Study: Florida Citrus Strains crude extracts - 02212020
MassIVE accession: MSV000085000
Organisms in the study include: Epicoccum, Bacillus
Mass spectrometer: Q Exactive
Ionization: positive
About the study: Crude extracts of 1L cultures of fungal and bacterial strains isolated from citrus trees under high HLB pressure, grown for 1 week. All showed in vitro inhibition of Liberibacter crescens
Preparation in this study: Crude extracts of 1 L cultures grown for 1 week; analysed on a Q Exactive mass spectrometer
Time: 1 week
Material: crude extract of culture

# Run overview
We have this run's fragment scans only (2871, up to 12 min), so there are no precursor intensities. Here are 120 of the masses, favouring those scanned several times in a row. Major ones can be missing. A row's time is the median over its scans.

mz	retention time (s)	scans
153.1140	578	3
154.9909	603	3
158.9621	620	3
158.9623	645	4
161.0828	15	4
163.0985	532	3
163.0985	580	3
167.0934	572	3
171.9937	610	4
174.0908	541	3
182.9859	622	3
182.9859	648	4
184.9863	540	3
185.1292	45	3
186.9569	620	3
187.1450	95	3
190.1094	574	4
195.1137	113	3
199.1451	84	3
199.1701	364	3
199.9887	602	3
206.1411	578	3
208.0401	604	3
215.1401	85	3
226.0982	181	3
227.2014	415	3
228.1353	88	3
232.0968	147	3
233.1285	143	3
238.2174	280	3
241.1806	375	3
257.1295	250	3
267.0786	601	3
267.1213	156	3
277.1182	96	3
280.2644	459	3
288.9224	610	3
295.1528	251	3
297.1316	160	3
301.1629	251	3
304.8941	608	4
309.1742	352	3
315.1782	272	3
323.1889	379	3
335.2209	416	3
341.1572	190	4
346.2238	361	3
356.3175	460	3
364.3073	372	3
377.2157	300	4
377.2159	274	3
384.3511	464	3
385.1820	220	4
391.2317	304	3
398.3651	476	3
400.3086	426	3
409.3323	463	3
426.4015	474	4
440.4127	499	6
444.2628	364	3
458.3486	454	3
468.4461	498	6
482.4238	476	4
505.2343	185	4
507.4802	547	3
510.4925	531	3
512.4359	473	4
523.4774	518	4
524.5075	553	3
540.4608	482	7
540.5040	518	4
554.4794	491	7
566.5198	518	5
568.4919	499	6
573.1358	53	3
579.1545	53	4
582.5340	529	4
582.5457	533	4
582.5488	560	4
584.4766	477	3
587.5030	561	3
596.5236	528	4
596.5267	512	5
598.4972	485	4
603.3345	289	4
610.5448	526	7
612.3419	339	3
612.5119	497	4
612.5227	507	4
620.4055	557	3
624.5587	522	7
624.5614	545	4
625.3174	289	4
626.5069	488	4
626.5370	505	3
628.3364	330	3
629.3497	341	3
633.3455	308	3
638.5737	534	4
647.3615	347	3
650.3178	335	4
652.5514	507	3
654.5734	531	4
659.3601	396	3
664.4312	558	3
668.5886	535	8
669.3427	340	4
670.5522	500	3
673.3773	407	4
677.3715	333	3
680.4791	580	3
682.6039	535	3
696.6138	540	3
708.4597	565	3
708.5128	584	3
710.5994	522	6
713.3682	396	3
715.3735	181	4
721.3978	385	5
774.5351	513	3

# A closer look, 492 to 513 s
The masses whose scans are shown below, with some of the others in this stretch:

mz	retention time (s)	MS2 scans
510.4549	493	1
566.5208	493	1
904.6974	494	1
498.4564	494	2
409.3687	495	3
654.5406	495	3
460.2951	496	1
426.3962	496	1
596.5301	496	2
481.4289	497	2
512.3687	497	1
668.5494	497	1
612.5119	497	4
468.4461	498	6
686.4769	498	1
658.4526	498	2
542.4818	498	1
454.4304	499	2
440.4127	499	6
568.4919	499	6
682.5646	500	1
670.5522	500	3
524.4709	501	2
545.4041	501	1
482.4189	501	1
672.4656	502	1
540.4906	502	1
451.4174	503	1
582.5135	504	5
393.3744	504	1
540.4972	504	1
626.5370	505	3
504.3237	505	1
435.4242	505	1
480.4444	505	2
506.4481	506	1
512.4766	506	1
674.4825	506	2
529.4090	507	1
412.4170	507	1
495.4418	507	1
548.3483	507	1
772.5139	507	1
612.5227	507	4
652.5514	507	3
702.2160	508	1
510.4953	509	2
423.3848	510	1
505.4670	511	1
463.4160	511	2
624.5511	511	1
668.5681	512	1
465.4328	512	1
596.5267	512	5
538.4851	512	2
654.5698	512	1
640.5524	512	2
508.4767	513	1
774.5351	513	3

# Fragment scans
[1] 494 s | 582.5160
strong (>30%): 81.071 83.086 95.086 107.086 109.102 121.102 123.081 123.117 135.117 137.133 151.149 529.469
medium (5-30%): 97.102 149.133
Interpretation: By mass alone: 151.149 C11H19+, 149.133 C11H17+, 137.133 C10H17+, 135.117 C10H15+, 123.117 C9H15+, 123.081 C8H11O+, 121.102 C9H13+, 109.102 C8H13+, 107.086 C8H11+, 97.102 C7H13+, 95.086 C7H11+, 83.086 C6H11+, 81.071 C6H9+. No formula scored well. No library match.

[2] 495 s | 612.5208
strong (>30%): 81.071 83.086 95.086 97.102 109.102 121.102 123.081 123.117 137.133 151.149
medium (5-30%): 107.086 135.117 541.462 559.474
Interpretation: C36H70NO6+; most likely C36H66O6 as [M+NH4]+. No structure assigned.
Annotated peaks:
- 81.071 C6H9+
- 83.086 C6H11+
- 95.086 C7H11+
- 97.102 C7H13+
- 107.086 C8H11+
- 109.102 C8H13+
- 121.102 C9H13+
- 123.081 C8H11O+
- 123.117 C9H15+
- 135.117 C10H15+
- 137.133 C10H17+
- 151.149 C11H19+
- 541.462 C36H61O3+
- 559.474 C36H63O4+ loss of 2 H2O + NH3

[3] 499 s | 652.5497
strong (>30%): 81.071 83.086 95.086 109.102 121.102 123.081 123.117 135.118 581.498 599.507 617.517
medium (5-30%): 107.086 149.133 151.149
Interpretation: By mass alone: 151.149 C11H19+, 149.133 C11H17+, 135.118 C10H15+, 123.117 C9H15+, 123.081 C8H11O+, 121.102 C9H13+, 109.102 C8H13+, 107.086 C8H11+, 95.086 C7H11+, 83.086 C6H11+, 81.071 C6H9+. No formula scored well. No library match.

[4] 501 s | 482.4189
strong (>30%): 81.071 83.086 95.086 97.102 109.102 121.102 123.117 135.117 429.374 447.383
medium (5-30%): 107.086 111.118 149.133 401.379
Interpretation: Mass differences fit H2O + NH3 to 447.383. By mass alone: 149.133 C11H17+, 135.117 C10H15+, 123.117 C9H15+, 121.102 C9H13+, 111.118 C8H15+, 109.102 C8H13+, 107.086 C8H11+, 97.102 C7H13+, 95.086 C7H11+, 83.086 C6H11+, 81.071 C6H9+. No formula scored well. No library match.

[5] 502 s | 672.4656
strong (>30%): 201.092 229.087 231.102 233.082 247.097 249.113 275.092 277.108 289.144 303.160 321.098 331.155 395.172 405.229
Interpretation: No formula scored well. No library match.

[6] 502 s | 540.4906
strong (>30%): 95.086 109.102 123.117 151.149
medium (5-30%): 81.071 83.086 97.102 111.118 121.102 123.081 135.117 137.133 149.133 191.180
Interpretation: By mass alone: 151.149 C11H19+, 149.133 C11H17+, 137.133 C10H17+, 135.117 C10H15+, 123.117 C9H15+, 123.081 C8H11O+, 121.102 C9H13+, 111.118 C8H15+, 109.102 C8H13+, 97.102 C7H13+, 95.086 C7H11+, 83.086 C6H11+, 81.071 C6H9+. Ranked ion formulas (unconfirmed): C35H62N3O+ 0.11. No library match.

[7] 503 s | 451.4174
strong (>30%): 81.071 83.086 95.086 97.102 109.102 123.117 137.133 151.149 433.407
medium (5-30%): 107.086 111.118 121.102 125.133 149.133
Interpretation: Ion formula probably C29H55O3+.
Annotated peaks:
- 81.071 C6H9+
- 83.086 C6H11+
- 95.086 C7H11+
- 97.102 C7H13+
- 107.086 C8H11+
- 109.102 C8H13+
- 111.118 C8H15+
- 121.102 C9H13+
- 123.117 C9H15+
- 125.133 C9H17+
- 137.133 C10H17+
- 149.133 C11H17+
- 151.149 C11H19+
- 433.407 C29H53O2+ loss of H2O

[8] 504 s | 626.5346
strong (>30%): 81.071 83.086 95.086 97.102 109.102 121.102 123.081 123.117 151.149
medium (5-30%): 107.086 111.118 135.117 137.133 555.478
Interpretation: C37H72NO6+; most likely C37H68O6 as [M+NH4]+. No structure assigned.
Annotated peaks:
- 81.071 C6H9+
- 83.086 C6H11+
- 95.086 C7H11+
- 97.102 C7H13+
- 107.086 C8H11+
- 109.102 C8H13+
- 111.118 C8H15+
- 121.102 C9H13+
- 123.081 C8H11O+
- 123.117 C9H15+
- 135.117 C10H15+
- 137.133 C10H17+
- 151.149 C11H19+
- 555.478 C37H63O3+

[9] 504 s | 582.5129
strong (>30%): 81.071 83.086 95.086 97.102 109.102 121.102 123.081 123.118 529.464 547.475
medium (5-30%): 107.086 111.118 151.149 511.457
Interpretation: Mass differences fit H2O + NH3 to 547.475. Ranked ion formulas (unconfirmed): C35H68NO5+ 0.58. If right, neutral C35H64O5, [M+NH4]+. Assuming C35H68NO5+: assigned product ions: 547.475 C35H63O4+, 529.464 C35H61O3+, 151.149 C11H19+, 123.118 C9H15+, 123.081 C8H11O+, 121.102 C9H13+, 111.118 C8H15+, 109.102 C8H13+, 107.086 C8H11+, 97.102 C7H13+, 95.086 C7H11+, 83.086 C6H11+, 81.071 C6H9+. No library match.

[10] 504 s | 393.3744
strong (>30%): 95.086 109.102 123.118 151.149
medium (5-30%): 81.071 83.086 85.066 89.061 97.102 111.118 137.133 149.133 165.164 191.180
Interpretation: The ion is C26H49O2+.
Annotated peaks:
- 81.071 C6H9+
- 83.086 C6H11+
- 85.066 C5H9O+
- 95.086 C7H11+
- 97.102 C7H13+
- 109.102 C8H13+
- 111.118 C8H15+
- 123.118 C9H15+
- 137.133 C10H17+
- 149.133 C11H17+
- 151.149 C11H19+
- 165.164 C12H21+
- 191.180 C14H23+

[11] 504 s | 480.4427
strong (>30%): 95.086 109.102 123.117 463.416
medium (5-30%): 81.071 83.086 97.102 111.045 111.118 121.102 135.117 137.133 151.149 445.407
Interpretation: Ion formula probably C30H58NO3+. Another ion of the same compound would help confirm this.
Annotated peaks:
- 81.071 C6H9+
- 83.086 C6H11+
- 95.086 C7H11+
- 97.102 C7H13+
- 109.102 C8H13+
- 111.045 C6H7O2+
- 111.118 C8H15+
- 121.102 C9H13+
- 123.117 C9H15+
- 135.117 C10H15+
- 137.133 C10H17+
- 151.149 C11H19+
- 445.407 C30H53O2+ loss of H2O + NH3
- 463.416 C30H55O3+ loss of NH3

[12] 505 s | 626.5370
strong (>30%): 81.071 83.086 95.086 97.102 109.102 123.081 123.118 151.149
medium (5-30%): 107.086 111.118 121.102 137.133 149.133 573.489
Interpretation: C37H72NO6+; most likely C37H68O6 as [M+NH4]+. No structure assigned.
Annotated peaks:
- 81.071 C6H9+
- 83.086 C6H11+
- 95.086 C7H11+
- 97.102 C7H13+
- 107.086 C8H11+
- 109.102 C8H13+
- 111.118 C8H15+
- 121.102 C9H13+
- 123.081 C8H11O+
- 123.118 C9H15+
- 137.133 C10H17+
- 149.133 C11H17+
- 151.149 C11H19+
- 573.489 C37H65O4+ loss of 2 H2O + NH3

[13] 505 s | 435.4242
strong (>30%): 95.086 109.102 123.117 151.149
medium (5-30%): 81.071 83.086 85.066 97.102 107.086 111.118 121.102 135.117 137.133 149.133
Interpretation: By mass alone: 151.149 C11H19+, 149.133 C11H17+, 137.133 C10H17+, 135.117 C10H15+, 123.117 C9H15+, 121.102 C9H13+, 111.118 C8H15+, 109.102 C8H13+, 107.086 C8H11+, 97.102 C7H13+, 95.086 C7H11+, 85.066 C5H9O+, 83.086 C6H11+, 81.071 C6H9+. No formula scored well. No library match.

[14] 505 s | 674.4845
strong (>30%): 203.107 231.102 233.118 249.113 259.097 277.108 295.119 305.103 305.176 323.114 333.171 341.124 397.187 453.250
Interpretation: No formula scored well. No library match.

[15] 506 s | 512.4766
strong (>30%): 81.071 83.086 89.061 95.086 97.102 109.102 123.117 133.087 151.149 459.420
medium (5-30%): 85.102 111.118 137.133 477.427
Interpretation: By mass alone: 151.149 C11H19+, 137.133 C10H17+, 133.087 C6H13O3+, 123.117 C9H15+, 111.118 C8H15+, 109.102 C8H13+, 97.102 C7H13+, 95.086 C7H11+, 89.061 C4H9O2+, 85.102 C6H13+, 83.086 C6H11+, 81.071 C6H9+. Commonly read as 133.087 (polyethylene glycol unit), 89.061 (polyethylene glycol unit), though other structures fit. No formula scored well. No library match.

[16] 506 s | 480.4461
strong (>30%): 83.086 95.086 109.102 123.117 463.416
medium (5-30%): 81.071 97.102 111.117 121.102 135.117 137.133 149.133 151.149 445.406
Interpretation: By mass alone: 151.149 C11H19+, 149.133 C11H17+, 137.133 C10H17+, 135.117 C10H15+, 123.117 C9H15+, 121.102 C9H13+, 111.117 C8H15+, 109.102 C8H13+, 97.102 C7H13+, 95.086 C7H11+, 83.086 C6H11+, 81.071 C6H9+. No formula scored well. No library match.

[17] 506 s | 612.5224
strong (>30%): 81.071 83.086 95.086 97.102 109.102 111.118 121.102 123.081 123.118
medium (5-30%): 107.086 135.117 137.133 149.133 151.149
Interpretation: C36H70NO6+; most likely C36H66O6 as [M+NH4]+. No structure assigned.
Annotated peaks:
- 81.071 C6H9+
- 83.086 C6H11+
- 95.086 C7H11+
- 97.102 C7H13+
- 107.086 C8H11+
- 109.102 C8H13+
- 111.118 C8H15+
- 121.102 C9H13+
- 123.081 C8H11O+
- 123.118 C9H15+
- 135.117 C10H15+
- 137.133 C10H17+
- 149.133 C11H17+
- 151.149 C11H19+

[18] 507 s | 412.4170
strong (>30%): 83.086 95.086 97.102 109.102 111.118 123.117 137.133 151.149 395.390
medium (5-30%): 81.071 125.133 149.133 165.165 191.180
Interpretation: C26H54NO2+; most likely C26H50O2 as [M+NH4]+. No structure assigned.
Annotated peaks:
- 81.071 C6H9+
- 83.086 C6H11+
- 95.086 C7H11+
- 97.102 C7H13+
- 109.102 C8H13+
- 111.118 C8H15+
- 123.117 C9H15+
- 125.133 C9H17+
- 137.133 C10H17+
- 149.133 C11H17+
- 151.149 C11H19+
- 165.165 C12H21+
- 191.180 C14H23+
- 395.390 C26H51O2+ loss of NH3

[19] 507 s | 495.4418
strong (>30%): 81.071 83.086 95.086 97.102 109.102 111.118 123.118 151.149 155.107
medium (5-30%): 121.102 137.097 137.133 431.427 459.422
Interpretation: Level 3: related to MG 24:1, with +C4H6 (+54.0470 Da). 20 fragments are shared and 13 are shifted. So [M+H]+ of C31H58O4. The link is tentative.
Annotated peaks:
- 81.071 C6H9+
- 83.086 C6H11+
- 95.086 C7H11+
- 97.102 C7H13+
- 109.102 C8H13+
- 111.118 C8H15+
- 121.102 C9H13+
- 123.118 C9H15+
- 137.097 C9H13O+
- 137.133 C10H17+
- 151.149 C11H19+

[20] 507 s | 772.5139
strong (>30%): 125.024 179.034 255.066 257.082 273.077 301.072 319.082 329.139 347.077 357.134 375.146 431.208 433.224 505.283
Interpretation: By mass alone: 125.024 C6H5O3+. No formula scored well. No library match.

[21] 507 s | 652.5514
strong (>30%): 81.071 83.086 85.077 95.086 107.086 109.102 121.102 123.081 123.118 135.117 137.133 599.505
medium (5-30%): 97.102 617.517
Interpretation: Mass differences fit H2O + NH3 to 617.517. By mass alone: 137.133 C10H17+, 135.117 C10H15+, 123.118 C9H15+, 123.081 C8H11O+, 121.102 C9H13+, 109.102 C8H13+, 107.086 C8H11+, 97.102 C7H13+, 95.086 C7H11+, 85.077 C4H9N2+, 83.086 C6H11+, 81.071 C6H9+. Ranked ion formulas (unconfirmed): C39H74NO6+ 0.43. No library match.

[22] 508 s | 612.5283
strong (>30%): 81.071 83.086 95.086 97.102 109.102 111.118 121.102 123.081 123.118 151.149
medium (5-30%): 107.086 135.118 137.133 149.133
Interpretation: By mass alone: 151.149 C11H19+, 149.133 C11H17+, 137.133 C10H17+, 135.118 C10H15+, 123.118 C9H15+, 123.081 C8H11O+, 121.102 C9H13+, 111.118 C8H15+, 109.102 C8H13+, 107.086 C8H11+, 97.102 C7H13+, 95.086 C7H11+, 83.086 C6H11+, 81.071 C6H9+. No formula scored well. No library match.

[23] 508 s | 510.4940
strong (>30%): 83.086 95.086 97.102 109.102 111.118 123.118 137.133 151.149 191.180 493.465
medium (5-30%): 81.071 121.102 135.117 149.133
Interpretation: By mass alone: 151.149 C11H19+, 149.133 C11H17+, 137.133 C10H17+, 135.117 C10H15+, 123.118 C9H15+, 121.102 C9H13+, 111.118 C8H15+, 109.102 C8H13+, 97.102 C7H13+, 95.086 C7H11+, 83.086 C6H11+, 81.071 C6H9+. No formula scored well. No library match.

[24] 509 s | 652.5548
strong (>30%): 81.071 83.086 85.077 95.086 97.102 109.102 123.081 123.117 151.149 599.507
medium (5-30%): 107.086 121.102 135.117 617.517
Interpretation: Mass differences fit H2O + NH3 to 617.517. Ranked ion formulas (unconfirmed): C39H74NO6+ 0.61. If right, neutral C39H70O6, [M+NH4]+. Assuming C39H74NO6+: peaks explained: 617.517 C39H69O5+, 599.507 C39H67O4+, 151.149 C11H19+, 135.117 C10H15+, 123.117 C9H15+, 123.081 C8H11O+, 121.102 C9H13+, 109.102 C8H13+, 107.086 C8H11+, 97.102 C7H13+, 95.086 C7H11+, 83.086 C6H11+, 81.071 C6H9+. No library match.

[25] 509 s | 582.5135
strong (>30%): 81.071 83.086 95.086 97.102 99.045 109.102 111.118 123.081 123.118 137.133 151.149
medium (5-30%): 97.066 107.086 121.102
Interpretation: By mass alone: 151.149 C11H19+, 137.133 C10H17+, 123.118 C9H15+, 123.081 C8H11O+, 121.102 C9H13+, 111.118 C8H15+, 109.102 C8H13+, 107.086 C8H11+, 99.045 C5H7O2+, 97.102 C7H13+, 97.066 C6H9O+, 95.086 C7H11+, 83.086 C6H11+, 81.071 C6H9+. Ranked ion formulas (unconfirmed): C35H68NO5+ 0.48. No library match.

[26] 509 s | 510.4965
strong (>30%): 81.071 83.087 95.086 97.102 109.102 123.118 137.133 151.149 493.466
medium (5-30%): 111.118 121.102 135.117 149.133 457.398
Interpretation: By mass alone: 151.149 C11H19+, 149.133 C11H17+, 137.133 C10H17+, 135.117 C10H15+, 123.118 C9H15+, 121.102 C9H13+, 111.118 C8H15+, 109.102 C8H13+, 97.102 C7H13+, 95.086 C7H11+, 83.087 C6H11+, 81.071 C6H9+. No formula scored well. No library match.

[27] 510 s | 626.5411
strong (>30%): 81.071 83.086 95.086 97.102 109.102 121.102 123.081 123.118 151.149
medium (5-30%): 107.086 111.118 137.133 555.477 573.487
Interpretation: C37H72NO6+; most likely C37H68O6 as [M+NH4]+. No structure assigned.
Annotated peaks:
- 81.071 C6H9+
- 83.086 C6H11+
- 95.086 C7H11+
- 97.102 C7H13+
- 107.086 C8H11+
- 109.102 C8H13+
- 111.118 C8H15+
- 121.102 C9H13+
- 123.081 C8H11O+
- 123.118 C9H15+
- 137.133 C10H17+
- 151.149 C11H19+

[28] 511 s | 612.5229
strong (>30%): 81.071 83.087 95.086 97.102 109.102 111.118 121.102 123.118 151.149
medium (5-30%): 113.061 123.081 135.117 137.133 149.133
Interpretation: C36H70NO6+; most likely C36H66O6 as [M+NH4]+. No structure assigned.
Annotated peaks:
- 81.071 C6H9+
- 83.087 C6H11+
- 95.086 C7H11+
- 97.102 C7H13+
- 109.102 C8H13+
- 111.118 C8H15+
- 113.061 C6H9O2+
- 121.102 C9H13+
- 123.081 C8H11O+
- 123.118 C9H15+
- 135.117 C10H15+
- 137.133 C10H17+
- 149.133 C11H17+
- 151.149 C11H19+

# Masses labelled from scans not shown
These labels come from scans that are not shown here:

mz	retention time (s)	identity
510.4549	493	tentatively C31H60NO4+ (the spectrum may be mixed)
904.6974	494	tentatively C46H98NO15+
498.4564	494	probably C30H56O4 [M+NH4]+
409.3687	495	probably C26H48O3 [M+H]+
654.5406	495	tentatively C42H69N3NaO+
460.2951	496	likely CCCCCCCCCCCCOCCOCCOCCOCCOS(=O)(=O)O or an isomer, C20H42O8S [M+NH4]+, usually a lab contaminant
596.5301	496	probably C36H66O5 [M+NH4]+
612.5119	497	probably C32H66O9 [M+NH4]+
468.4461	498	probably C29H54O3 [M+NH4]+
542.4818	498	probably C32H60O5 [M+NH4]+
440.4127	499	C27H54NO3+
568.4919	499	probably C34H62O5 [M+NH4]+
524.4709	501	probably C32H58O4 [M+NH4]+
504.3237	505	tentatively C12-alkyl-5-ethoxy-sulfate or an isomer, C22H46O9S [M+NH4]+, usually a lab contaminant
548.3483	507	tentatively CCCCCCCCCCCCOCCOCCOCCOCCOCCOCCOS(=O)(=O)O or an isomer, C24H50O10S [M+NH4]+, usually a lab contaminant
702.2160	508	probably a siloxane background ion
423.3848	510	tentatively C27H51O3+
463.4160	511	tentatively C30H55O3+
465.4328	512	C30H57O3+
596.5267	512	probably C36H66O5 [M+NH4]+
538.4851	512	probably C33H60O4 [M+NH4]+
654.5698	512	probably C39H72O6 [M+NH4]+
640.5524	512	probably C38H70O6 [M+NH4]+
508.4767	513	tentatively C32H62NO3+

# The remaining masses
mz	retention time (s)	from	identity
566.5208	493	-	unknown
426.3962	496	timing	probably [M+NH4]+ of the molecule that gives 409.3687 (C26H48O3)
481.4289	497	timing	probably [M+H]+ of the molecule that gives 498.4564 (C30H56O4)
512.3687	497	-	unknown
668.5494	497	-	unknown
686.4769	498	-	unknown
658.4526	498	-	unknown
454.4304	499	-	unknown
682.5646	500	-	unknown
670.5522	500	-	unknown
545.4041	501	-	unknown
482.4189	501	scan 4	unknown
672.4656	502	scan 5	unknown
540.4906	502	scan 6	unknown
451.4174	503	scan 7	tentatively C29H55O3+
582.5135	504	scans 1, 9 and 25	unknown
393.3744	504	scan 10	C26H49O2+
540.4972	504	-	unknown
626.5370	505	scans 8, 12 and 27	probably C37H68O6 [M+NH4]+
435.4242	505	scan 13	unknown
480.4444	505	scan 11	tentatively C30H58NO3+
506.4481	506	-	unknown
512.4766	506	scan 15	unknown
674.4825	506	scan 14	unknown
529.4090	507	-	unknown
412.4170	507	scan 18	probably C26H50O2 [M+NH4]+
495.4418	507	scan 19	probably C31H58O4 [M+H]+
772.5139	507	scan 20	unknown
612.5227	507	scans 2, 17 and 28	probably C36H66O6 [M+NH4]+
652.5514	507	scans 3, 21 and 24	unknown
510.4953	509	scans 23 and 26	unknown
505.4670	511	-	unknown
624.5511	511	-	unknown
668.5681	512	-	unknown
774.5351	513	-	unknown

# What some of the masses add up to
- At 494 s, 2 masses probably come from one molecule, C30H56O4: 498.4564 [M+NH4]+ and 481.4289 [M+H]+.
- At 495 s, 2 masses probably come from one molecule, C26H48O3: 409.3687 [M+H]+ and 426.3962 [M+NH4]+.